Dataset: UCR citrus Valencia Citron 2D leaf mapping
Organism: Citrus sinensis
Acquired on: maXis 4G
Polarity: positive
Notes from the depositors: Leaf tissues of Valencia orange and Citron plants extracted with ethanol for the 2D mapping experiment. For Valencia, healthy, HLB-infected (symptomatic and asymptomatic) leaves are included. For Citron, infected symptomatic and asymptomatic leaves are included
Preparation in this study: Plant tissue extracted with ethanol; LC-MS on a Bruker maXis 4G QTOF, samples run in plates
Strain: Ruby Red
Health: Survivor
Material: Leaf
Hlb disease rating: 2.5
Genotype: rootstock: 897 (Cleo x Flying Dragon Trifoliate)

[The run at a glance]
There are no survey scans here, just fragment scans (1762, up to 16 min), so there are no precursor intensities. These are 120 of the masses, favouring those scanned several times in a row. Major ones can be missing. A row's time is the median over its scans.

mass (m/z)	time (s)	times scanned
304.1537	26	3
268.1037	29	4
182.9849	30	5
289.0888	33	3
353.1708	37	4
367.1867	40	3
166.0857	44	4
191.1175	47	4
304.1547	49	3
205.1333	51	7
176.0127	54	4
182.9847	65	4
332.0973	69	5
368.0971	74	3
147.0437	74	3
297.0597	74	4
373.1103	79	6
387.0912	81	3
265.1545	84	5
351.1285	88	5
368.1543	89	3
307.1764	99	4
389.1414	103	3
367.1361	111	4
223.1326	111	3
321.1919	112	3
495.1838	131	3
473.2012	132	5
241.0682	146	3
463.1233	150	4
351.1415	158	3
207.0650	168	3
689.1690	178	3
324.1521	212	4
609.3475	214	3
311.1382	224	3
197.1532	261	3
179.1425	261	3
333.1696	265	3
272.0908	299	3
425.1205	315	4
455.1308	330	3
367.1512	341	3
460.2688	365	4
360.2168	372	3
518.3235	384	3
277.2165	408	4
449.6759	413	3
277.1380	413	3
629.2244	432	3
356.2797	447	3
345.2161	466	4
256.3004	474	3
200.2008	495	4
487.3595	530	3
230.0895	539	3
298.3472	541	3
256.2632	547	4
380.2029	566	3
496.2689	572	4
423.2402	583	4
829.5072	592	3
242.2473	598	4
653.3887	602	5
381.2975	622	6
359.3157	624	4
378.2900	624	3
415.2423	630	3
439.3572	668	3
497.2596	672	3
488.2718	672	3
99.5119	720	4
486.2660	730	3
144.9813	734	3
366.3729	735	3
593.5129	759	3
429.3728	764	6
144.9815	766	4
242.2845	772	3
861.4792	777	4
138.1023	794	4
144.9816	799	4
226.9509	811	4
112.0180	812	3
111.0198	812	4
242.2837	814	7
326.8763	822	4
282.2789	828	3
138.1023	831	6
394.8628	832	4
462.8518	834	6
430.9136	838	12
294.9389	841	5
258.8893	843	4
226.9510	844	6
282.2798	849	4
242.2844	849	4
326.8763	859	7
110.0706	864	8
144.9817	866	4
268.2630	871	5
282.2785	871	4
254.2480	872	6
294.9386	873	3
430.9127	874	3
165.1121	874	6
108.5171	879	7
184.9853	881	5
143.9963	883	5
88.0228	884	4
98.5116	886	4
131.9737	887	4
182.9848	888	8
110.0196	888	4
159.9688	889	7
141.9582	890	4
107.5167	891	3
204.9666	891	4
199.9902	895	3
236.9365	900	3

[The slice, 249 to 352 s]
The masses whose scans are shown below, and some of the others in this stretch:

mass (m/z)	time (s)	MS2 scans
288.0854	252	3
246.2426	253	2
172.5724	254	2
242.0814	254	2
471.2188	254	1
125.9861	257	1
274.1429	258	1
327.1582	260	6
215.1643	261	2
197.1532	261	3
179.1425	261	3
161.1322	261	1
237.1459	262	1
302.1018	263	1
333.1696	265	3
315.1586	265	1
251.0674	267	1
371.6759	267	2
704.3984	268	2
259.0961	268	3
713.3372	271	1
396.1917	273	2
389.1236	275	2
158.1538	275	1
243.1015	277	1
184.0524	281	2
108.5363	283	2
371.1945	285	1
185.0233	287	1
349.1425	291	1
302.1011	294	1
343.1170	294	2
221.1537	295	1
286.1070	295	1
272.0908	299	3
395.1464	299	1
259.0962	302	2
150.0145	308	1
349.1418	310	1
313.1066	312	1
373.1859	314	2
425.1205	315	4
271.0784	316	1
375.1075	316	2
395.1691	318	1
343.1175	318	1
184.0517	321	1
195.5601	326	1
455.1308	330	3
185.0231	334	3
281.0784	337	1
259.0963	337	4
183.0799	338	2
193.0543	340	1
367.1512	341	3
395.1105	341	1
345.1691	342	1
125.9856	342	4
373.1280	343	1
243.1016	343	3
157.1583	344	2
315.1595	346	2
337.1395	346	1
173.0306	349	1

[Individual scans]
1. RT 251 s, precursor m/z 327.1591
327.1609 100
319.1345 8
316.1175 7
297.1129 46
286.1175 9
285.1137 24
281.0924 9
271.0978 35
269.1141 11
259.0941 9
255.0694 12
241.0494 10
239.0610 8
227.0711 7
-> Likely formula C20H22O4 ([M+H]+, ion C20H23O4+).

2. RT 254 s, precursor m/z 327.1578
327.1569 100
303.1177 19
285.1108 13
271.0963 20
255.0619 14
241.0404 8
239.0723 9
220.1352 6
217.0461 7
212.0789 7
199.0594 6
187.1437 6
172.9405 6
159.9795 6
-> The ion is C20H23O4+. A better scan would help confirm this.

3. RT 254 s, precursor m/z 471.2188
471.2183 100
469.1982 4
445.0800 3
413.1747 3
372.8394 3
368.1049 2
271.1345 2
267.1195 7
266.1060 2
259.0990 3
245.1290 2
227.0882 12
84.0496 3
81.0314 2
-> Likely formula C21H36O10 ([M+Na]+, ion C21H36NaO10+). A better scan would help confirm this.
Peaks: 81.0314 C3H6NaO+; 227.0882 C9H16NaO5+; 267.1195 C12H20NaO5+; 413.1747 C18H30NaO9+ loss of C3H6O; 471.2183 C21H36NaO10+ precursor

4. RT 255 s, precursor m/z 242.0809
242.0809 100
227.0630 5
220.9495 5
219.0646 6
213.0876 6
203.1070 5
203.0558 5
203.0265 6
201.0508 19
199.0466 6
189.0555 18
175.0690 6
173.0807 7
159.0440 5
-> The ion is C14H12NO3+. A better scan would help confirm this.

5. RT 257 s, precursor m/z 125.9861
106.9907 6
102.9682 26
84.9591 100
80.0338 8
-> Reads as inorganic or metal-containing ion.

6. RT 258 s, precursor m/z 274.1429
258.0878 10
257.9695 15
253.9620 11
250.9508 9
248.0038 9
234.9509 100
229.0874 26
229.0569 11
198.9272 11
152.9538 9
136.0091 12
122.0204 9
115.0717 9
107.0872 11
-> The ion is C16H20NO3+. A better scan would help confirm this. Some main peaks are unassigned, so the spectrum may be mixed.

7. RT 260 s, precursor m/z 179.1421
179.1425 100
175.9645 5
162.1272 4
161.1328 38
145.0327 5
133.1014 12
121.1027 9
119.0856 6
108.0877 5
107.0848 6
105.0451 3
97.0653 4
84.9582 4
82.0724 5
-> The ion is C12H19O+.
Chance of each structure for C12H18O [M+H]+: 13-oxabicyclo[10.1.0]trideca-4,8-diene, C1=CCCC2OC2CCC=CCC1, p=9%; 13-oxabicyclo[10.1.0]trideca-2,4-diene, C1=CCCCCCCC2OC2C=C1, p=7%; Bicyclo[4.3.0]nonan-2-one, 8-isopropylidene-, CC(C)=C1CC2CCCC(=O)C2C1, p=7%; something else, p=77%
Peaks: 97.0653 C6H9O+ loss of C6H10; 107.0848 C8H11+ loss of C4H8O; 119.0856 C9H11+ loss of C3H8O; 133.1014 C10H13+ loss of C2H6O; 161.1328 C12H17+ loss of H2O; 179.1425 C12H19O+ precursor

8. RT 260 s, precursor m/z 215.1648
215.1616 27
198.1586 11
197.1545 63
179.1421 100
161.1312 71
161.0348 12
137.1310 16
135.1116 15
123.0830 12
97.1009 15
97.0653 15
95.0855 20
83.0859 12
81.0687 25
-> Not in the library, but it fragments like 3-hydroxylauric acid (CCCCCCCCCC(O)CC(=O)O) offset by -2.0157 = -H2. 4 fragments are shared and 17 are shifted. Ion C12H23O3+, neutral C12H22O3. The link is tentative.
Peaks: 81.0687 C6H9+; 83.0859 C6H11+; 95.0855 C7H11+; 97.0653 C6H9O+; 97.1009 C7H13+; 137.1310 C10H17+ loss of C2H6O3; 161.1312 C12H17+ loss of 3 H2O; 179.1421 C12H19O+ loss of 2 H2O; 197.1545 C12H21O2+ loss of H2O; 215.1616 C12H23O3+ precursor

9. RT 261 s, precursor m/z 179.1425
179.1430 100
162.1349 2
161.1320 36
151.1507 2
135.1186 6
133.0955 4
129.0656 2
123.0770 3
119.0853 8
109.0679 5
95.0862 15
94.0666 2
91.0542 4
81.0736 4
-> The ion is C12H19O+. A better scan would help confirm this.
Peaks: 91.0542 C7H7+ loss of C5H12O; 95.0862 C7H11+ loss of C5H8O; 119.0853 C9H11+ loss of C3H8O; 161.1320 C12H17+ loss of H2O; 179.1430 C12H19O+ precursor

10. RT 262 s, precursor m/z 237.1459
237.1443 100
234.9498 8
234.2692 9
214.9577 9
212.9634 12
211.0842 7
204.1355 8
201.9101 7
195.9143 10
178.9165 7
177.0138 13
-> Ion formula probably C12H22NaO3+. Another ion of the same compound would help confirm this.

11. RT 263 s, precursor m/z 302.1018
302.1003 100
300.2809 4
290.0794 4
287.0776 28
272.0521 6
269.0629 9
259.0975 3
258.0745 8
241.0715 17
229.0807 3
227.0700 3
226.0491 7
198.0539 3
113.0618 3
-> Likely formula C16H15NO5 ([M+H]+, ion C16H16NO5+).
Chance of each structure for C16H15NO5 [M+H]+: Citpressine I, COc1cc(O)c2c(=O)c3ccc(O)c(OC)c3n(C)c2c1, p=31%; 1,6-dihydroxy-2,3-dimethoxy-10-methylacridin-9-one, COc1cc2c(c(O)c1OC)c(=O)c1ccc(O)cc1n2C, p=4%; grandisine I, COc1cc(O)c2c(=O)c3ccc(OC)c(O)c3n(C)c2c1, p=4%; something else, p=61%
Peaks: 198.0539 C12H8NO2+; 226.0491 C13H8NO3+ loss of C3H8O2; 227.0700 C14H11O3+ loss of C2H5NO2; 258.0745 C14H12NO4+ loss of C2H4O; 259.0975 C15H15O4+ loss of HNCO; 302.1003 C16H16NO5+ precursor

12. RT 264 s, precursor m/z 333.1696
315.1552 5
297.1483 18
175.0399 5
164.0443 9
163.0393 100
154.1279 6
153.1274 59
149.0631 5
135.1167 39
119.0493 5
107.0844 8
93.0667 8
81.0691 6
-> Tentatively Marmin, CC(=CCOc1ccc2ccc(=O)oc2c1)CCC(O)C(C)(C)O (C19H24O5, [M+H]+).
Chance of each structure for C19H24O5 [M+H]+: Marmin, CC(=CCOc1ccc2ccc(=O)oc2c1)CCC(O)C(C)(C)O, p=62%; something else, p=38%
Peaks: 81.0691 C6H9+; 107.0844 C8H11+; 119.0493 C8H7O+; 135.1167 C10H15+; 153.1274 C10H17O+; 163.0393 C9H7O3+; 175.0399 C10H7O3+; 297.1483 C19H21O3+ loss of 2 H2O

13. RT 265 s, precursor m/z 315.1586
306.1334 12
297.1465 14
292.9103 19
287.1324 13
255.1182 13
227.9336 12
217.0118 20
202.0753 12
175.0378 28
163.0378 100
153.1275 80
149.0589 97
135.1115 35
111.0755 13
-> Likely formula C19H22O4 ([M+H]+, ion C19H23O4+).
Chance of each structure: Marmin, CC(=CCOc1ccc2ccc(=O)oc2c1)CCC(O)C(C)(C)O as [M+H-H2O]+, p=4%; C=C(C)C(O)CCC(C)=CCOc1ccc2ccc(=O)oc2c1 as [M+H]+, p=4%; CC12CCC(O1)C(C)(C)C2COc1ccc2ccc(=O)oc2c1 as [M+H]+, p=3%; something else, p=89%
Peaks: 149.0589 C9H9O2+; 153.1275 C10H17O+; 163.0378 C9H7O3+; 175.0378 C10H7O3+; 297.1465 C19H21O3+ loss of H2O

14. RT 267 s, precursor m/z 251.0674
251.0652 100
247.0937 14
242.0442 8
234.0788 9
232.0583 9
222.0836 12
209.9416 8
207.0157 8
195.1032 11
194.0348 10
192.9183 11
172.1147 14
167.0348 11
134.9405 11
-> Ion formula probably C14H12NaO3+. Another ion of the same compound would help confirm this.

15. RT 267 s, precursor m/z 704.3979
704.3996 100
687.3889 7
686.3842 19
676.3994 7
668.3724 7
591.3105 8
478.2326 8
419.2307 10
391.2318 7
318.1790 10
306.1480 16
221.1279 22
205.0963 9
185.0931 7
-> Likely formula C34H53N7O9 ([M+H]+, ion C34H54N7O9+).
Peaks: 185.0931 C8H13N2O3+; 205.0963 C11H13N2O2+; 221.1279 C12H17N2O2+; 478.2326 C22H32N5O7+; 591.3105 C28H43N6O8+; 668.3724 C34H50N7O7+ loss of 2 H2O; 676.3994 C33H54N7O8+ loss of CO; 686.3842 C34H52N7O8+ loss of H2O; 704.3996 C34H54N7O9+ precursor

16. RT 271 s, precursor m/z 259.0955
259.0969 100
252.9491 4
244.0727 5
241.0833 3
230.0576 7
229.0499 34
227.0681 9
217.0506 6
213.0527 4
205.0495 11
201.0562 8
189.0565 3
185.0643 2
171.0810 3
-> The ion is C15H15O4+.
Peaks: 171.0810 C12H11O+ loss of C3H4O3; 201.0562 C12H9O3+ loss of C3H6O; 205.0495 C11H9O4+ loss of C4H6; 213.0527 C13H9O3+ loss of C2H6O; 217.0506 C12H9O4+ loss of C3H6; 227.0681 C14H11O3+ loss of CH4O; 229.0499 C13H9O4+ loss of C2H6; 259.0969 C15H15O4+ precursor

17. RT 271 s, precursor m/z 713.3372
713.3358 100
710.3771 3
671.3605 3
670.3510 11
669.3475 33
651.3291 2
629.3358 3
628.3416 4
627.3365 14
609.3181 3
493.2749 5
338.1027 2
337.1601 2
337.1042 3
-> Precursor loses CO2 to 669.3475, C3H2O3 to 627.3365.

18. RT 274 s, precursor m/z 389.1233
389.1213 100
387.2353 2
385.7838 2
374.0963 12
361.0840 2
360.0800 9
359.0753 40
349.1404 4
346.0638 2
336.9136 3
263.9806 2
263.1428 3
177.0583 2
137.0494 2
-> Likely formula C20H20O8 ([M+H]+, ion C20H21O8+).
Peaks: 359.0753 C18H15O8+ loss of C2H6; 389.1213 C20H21O8+ precursor

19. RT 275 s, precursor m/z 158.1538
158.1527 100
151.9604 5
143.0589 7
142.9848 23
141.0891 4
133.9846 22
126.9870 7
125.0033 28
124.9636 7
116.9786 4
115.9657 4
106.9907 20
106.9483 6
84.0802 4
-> Ion formula probably C9H20NO+. A better scan would help confirm this.

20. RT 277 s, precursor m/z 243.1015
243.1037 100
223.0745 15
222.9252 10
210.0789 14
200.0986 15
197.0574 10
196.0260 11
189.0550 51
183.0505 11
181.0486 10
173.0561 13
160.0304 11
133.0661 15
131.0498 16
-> The ion is C15H15O3+.

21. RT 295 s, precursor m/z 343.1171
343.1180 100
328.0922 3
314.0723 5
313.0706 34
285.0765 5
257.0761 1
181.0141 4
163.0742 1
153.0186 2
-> Level 3: C19H18O6 | [M+H]+ | 6-Demethoxytangeretin or isomer | COc1ccc(-c2cc(=O)c3c(OC)cc(OC)c(OC)c3o2)cc1.
Peaks: 153.0186 C7H5O4+; 181.0141 C8H5O5+; 285.0765 C16H13O5+ loss of C3H6O; 313.0706 C17H13O6+ loss of C2H6; 343.1180 C19H19O6+ precursor

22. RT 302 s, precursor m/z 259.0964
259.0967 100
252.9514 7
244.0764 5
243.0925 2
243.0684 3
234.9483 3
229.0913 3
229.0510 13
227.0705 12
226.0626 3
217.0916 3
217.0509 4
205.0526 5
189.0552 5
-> The ion is C15H15O4+.
Chance of each structure for C15H14O4 [M+H]+: Alloxanthoxyletin, COc1cc2oc(=O)ccc2c2c1C=CC(C)(C)O2, p=7%; 5-Methoxyseselin, COc1cc2c(c3oc(=O)ccc13)C=CC(C)(C)O2, p=5%; Luvangetin, COc1c2c(cc3ccc(=O)oc13)C=CC(C)(C)O2, p=5%; something else, p=83%
Peaks: 189.0552 C11H9O3+ loss of C4H6O; 217.0509 C12H9O4+ loss of C3H6; 227.0705 C14H11O3+ loss of CH4O; 229.0510 C13H9O4+ loss of C2H6; 259.0967 C15H15O4+ precursor

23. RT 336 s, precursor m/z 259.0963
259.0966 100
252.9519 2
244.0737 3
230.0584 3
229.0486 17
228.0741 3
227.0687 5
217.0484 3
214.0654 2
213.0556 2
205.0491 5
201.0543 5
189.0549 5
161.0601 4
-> Likely formula C15H14O4 ([M+H]+, ion C15H15O4+).
Chance of each structure for C15H14O4 [M+H]+: Xanthoxyletin, COc1c2c(cc3oc(=O)ccc13)OC(C)(C)C=C2, p=24%; 5-Methoxyseselin, COc1cc2c(c3oc(=O)ccc13)C=CC(C)(C)O2, p=7%; something else, p=69%
Peaks: 161.0601 C10H9O2+ loss of C5H6O2; 189.0549 C11H9O3+ loss of C4H6O; 201.0543 C12H9O3+ loss of C3H6O; 205.0491 C11H9O4+ loss of C4H6; 213.0556 C13H9O3+ loss of C2H6O; 217.0484 C12H9O4+ loss of C3H6; 227.0687 C14H11O3+ loss of CH4O; 229.0486 C13H9O4+ loss of C2H6; 259.0966 C15H15O4+ precursor

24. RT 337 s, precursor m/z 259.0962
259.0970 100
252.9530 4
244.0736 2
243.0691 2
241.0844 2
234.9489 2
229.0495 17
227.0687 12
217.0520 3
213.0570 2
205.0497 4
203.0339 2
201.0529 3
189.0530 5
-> The ion is C15H15O4+.
Peaks: 189.0530 C11H9O3+ loss of C4H6O; 201.0529 C12H9O3+ loss of C3H6O; 203.0339 C11H7O4+ loss of C4H8; 205.0497 C11H9O4+ loss of C4H6; 227.0687 C14H11O3+ loss of CH4O; 229.0495 C13H9O4+ loss of C2H6; 241.0844 C15H13O3+ loss of H2O; 259.0970 C15H15O4+ precursor

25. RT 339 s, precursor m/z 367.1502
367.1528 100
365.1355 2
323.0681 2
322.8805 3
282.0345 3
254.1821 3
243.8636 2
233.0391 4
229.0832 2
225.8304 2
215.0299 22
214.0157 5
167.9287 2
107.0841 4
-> Likely formula C20H24O5 ([M+Na]+, ion C20H24NaO5+). A better scan would help confirm this.
Chance of each structure for C20H24O5 [M+Na]+: COc1c(OCC=C(C)CCC2OC2(C)C)ccc2ccc(=O)oc12, p=10%; COc1cc2ccc(=O)oc2cc1OCC=C(C)CC=CC(C)(C)O, p=4%; something else, p=86%
Peaks: 215.0299 C10H8NaO4+; 229.0832 C12H14NaO3+; 367.1528 C20H24NaO5+ precursor

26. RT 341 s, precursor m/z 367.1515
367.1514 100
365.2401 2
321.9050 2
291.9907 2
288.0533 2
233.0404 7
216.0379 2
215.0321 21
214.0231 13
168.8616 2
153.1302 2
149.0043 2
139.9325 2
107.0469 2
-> Likely formula C20H24O5 ([M+Na]+, ion C20H24NaO5+).
Peaks: 107.0469 C5H8NaO+; 233.0404 C10H10NaO5+; 367.1514 C20H24NaO5+ precursor

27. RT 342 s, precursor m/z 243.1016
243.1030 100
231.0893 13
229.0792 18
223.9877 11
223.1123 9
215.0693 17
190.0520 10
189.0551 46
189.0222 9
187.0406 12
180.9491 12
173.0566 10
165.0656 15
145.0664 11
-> Ion formula probably C15H15O3+.

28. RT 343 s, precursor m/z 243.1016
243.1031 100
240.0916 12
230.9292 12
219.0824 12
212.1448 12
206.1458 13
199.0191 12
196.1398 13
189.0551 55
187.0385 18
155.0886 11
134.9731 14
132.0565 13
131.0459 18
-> The ion is C15H15O3+.

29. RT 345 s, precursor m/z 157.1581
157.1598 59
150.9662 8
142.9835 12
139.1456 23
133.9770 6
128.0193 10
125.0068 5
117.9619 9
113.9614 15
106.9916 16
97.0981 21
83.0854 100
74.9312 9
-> Likely formula C10H20O ([M+H]+, ion C10H21O+). A better scan would help confirm this.
Chance of each structure for C10H20O [M+H]+: Menthol(-), CC1CCC(C(C)C)C(O)C1, p=36%; 1-[(2S)-3-methylbutan-2-yl]cyclopentan-1-ol, CC(C)C(C)C1(O)CCCC1, p=7%; Carvomenthol, CC(C)C1CCC(C)C(O)C1, p=6%; something else, p=51%
Peaks: 83.0854 C6H11+ loss of C4H10O; 157.1598 C10H21O+ precursor

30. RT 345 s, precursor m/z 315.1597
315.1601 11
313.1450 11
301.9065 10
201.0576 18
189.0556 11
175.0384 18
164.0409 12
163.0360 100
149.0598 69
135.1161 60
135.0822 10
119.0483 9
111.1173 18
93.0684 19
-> Likely formula C19H22O4 ([M+H]+, ion C19H23O4+).
Peaks: 93.0684 C7H9+; 111.1173 C8H15+; 119.0483 C8H7O+; 135.1161 C10H15+; 149.0598 C9H9O2+; 175.0384 C10H7O3+; 189.0556 C11H9O3+; 315.1601 C19H23O4+ precursor

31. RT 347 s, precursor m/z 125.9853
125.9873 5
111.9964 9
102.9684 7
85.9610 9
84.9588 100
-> Likely calcium adduct ion: CaC3H4NO2+. A better scan would help confirm this.

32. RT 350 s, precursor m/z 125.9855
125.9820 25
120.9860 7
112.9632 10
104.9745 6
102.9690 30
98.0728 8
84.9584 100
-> Likely calcium adduct ion: CaC3H4NO2+. A better scan would help confirm this.

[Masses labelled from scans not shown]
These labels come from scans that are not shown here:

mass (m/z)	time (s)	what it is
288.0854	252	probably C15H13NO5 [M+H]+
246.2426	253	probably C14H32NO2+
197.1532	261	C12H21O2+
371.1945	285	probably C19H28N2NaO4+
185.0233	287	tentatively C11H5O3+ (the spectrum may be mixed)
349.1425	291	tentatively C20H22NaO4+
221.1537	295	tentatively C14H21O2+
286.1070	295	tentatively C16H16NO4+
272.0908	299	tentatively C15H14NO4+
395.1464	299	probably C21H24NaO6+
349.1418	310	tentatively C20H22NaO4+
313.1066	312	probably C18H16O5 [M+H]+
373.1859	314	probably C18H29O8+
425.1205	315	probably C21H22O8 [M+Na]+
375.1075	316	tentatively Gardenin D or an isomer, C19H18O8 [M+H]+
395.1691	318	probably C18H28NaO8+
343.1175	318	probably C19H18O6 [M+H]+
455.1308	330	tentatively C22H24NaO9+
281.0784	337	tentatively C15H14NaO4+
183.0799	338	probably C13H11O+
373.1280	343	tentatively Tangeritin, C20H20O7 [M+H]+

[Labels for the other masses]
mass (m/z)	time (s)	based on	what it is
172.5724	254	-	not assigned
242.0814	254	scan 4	probably C14H12NO3+
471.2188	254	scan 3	probably C21H36O10 [M+Na]+
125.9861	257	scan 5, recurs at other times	probably an inorganic or metal-containing ion (perhaps background, or a peak's tail)
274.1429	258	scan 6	probably C16H20NO3+ (the spectrum may be mixed)
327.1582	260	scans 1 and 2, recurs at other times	probably C20H22O4 [M+H]+ (perhaps background, or a peak's tail)
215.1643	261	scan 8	C12H23O3+
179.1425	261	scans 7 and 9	C12H19O+
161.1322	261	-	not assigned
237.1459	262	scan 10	tentatively C12H22NaO3+
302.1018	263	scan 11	probably C16H15NO5 [M+H]+
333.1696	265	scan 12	tentatively Marmin, C19H24O5 [M+H]+
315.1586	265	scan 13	probably C19H22O4 [M+H]+
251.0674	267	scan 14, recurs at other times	tentatively C14H12NaO3+ (perhaps background, or a peak's tail)
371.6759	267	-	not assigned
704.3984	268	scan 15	probably C34H53N7O9 [M+H]+
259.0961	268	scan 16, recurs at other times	C15H15O4+ (perhaps background, or a peak's tail)
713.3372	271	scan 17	not assigned
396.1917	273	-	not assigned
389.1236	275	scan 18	probably C20H20O8 [M+H]+
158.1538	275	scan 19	tentatively C9H20NO+
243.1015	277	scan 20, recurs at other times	probably C15H15O3+ (perhaps background, or a peak's tail)
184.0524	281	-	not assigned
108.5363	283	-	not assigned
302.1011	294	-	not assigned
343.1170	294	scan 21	tentatively 6-Demethoxytangeretin or an isomer, C19H18O6 [M+H]+
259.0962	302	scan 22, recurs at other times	C15H15O4+ (perhaps background, or a peak's tail)
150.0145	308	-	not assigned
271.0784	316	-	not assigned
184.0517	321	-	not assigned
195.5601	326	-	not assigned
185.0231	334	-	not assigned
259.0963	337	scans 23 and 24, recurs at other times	probably C15H14O4 [M+H]+ (perhaps background, or a peak's tail)
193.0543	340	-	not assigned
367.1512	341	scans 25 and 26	probably C20H24O5 [M+Na]+
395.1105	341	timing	probably [M+Na]+ of the molecule that gives 373.1280 (tentatively Tangeritin)
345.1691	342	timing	probably [M+H]+ of the molecule that gives 367.1512 (C20H24O5)
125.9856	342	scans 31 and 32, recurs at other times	probably a calcium adduct ion (perhaps background, or a peak's tail)
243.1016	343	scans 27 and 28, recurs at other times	tentatively C15H15O3+ (perhaps background, or a peak's tail)
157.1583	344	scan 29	probably C10H20O [M+H]+
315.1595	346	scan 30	probably C19H22O4 [M+H]+
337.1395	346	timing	probably [M+Na]+ of the molecule that gives 315.1595 (C19H22O4)
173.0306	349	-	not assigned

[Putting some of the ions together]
- At 341 s, 2 masses probably come from one molecule, C20H24O5: 367.1512 [M+Na]+ and 345.1691 [M+H]+.
- At 343 s, 2 masses probably come from one molecule, tentatively Tangeritin (C20H20O7): 373.1280 [M+H]+ and 395.1105 [M+Na]+.
- At 346 s, 2 masses probably come from one molecule, C19H22O4: 315.1595 [M+H]+ and 337.1395 [M+Na]+.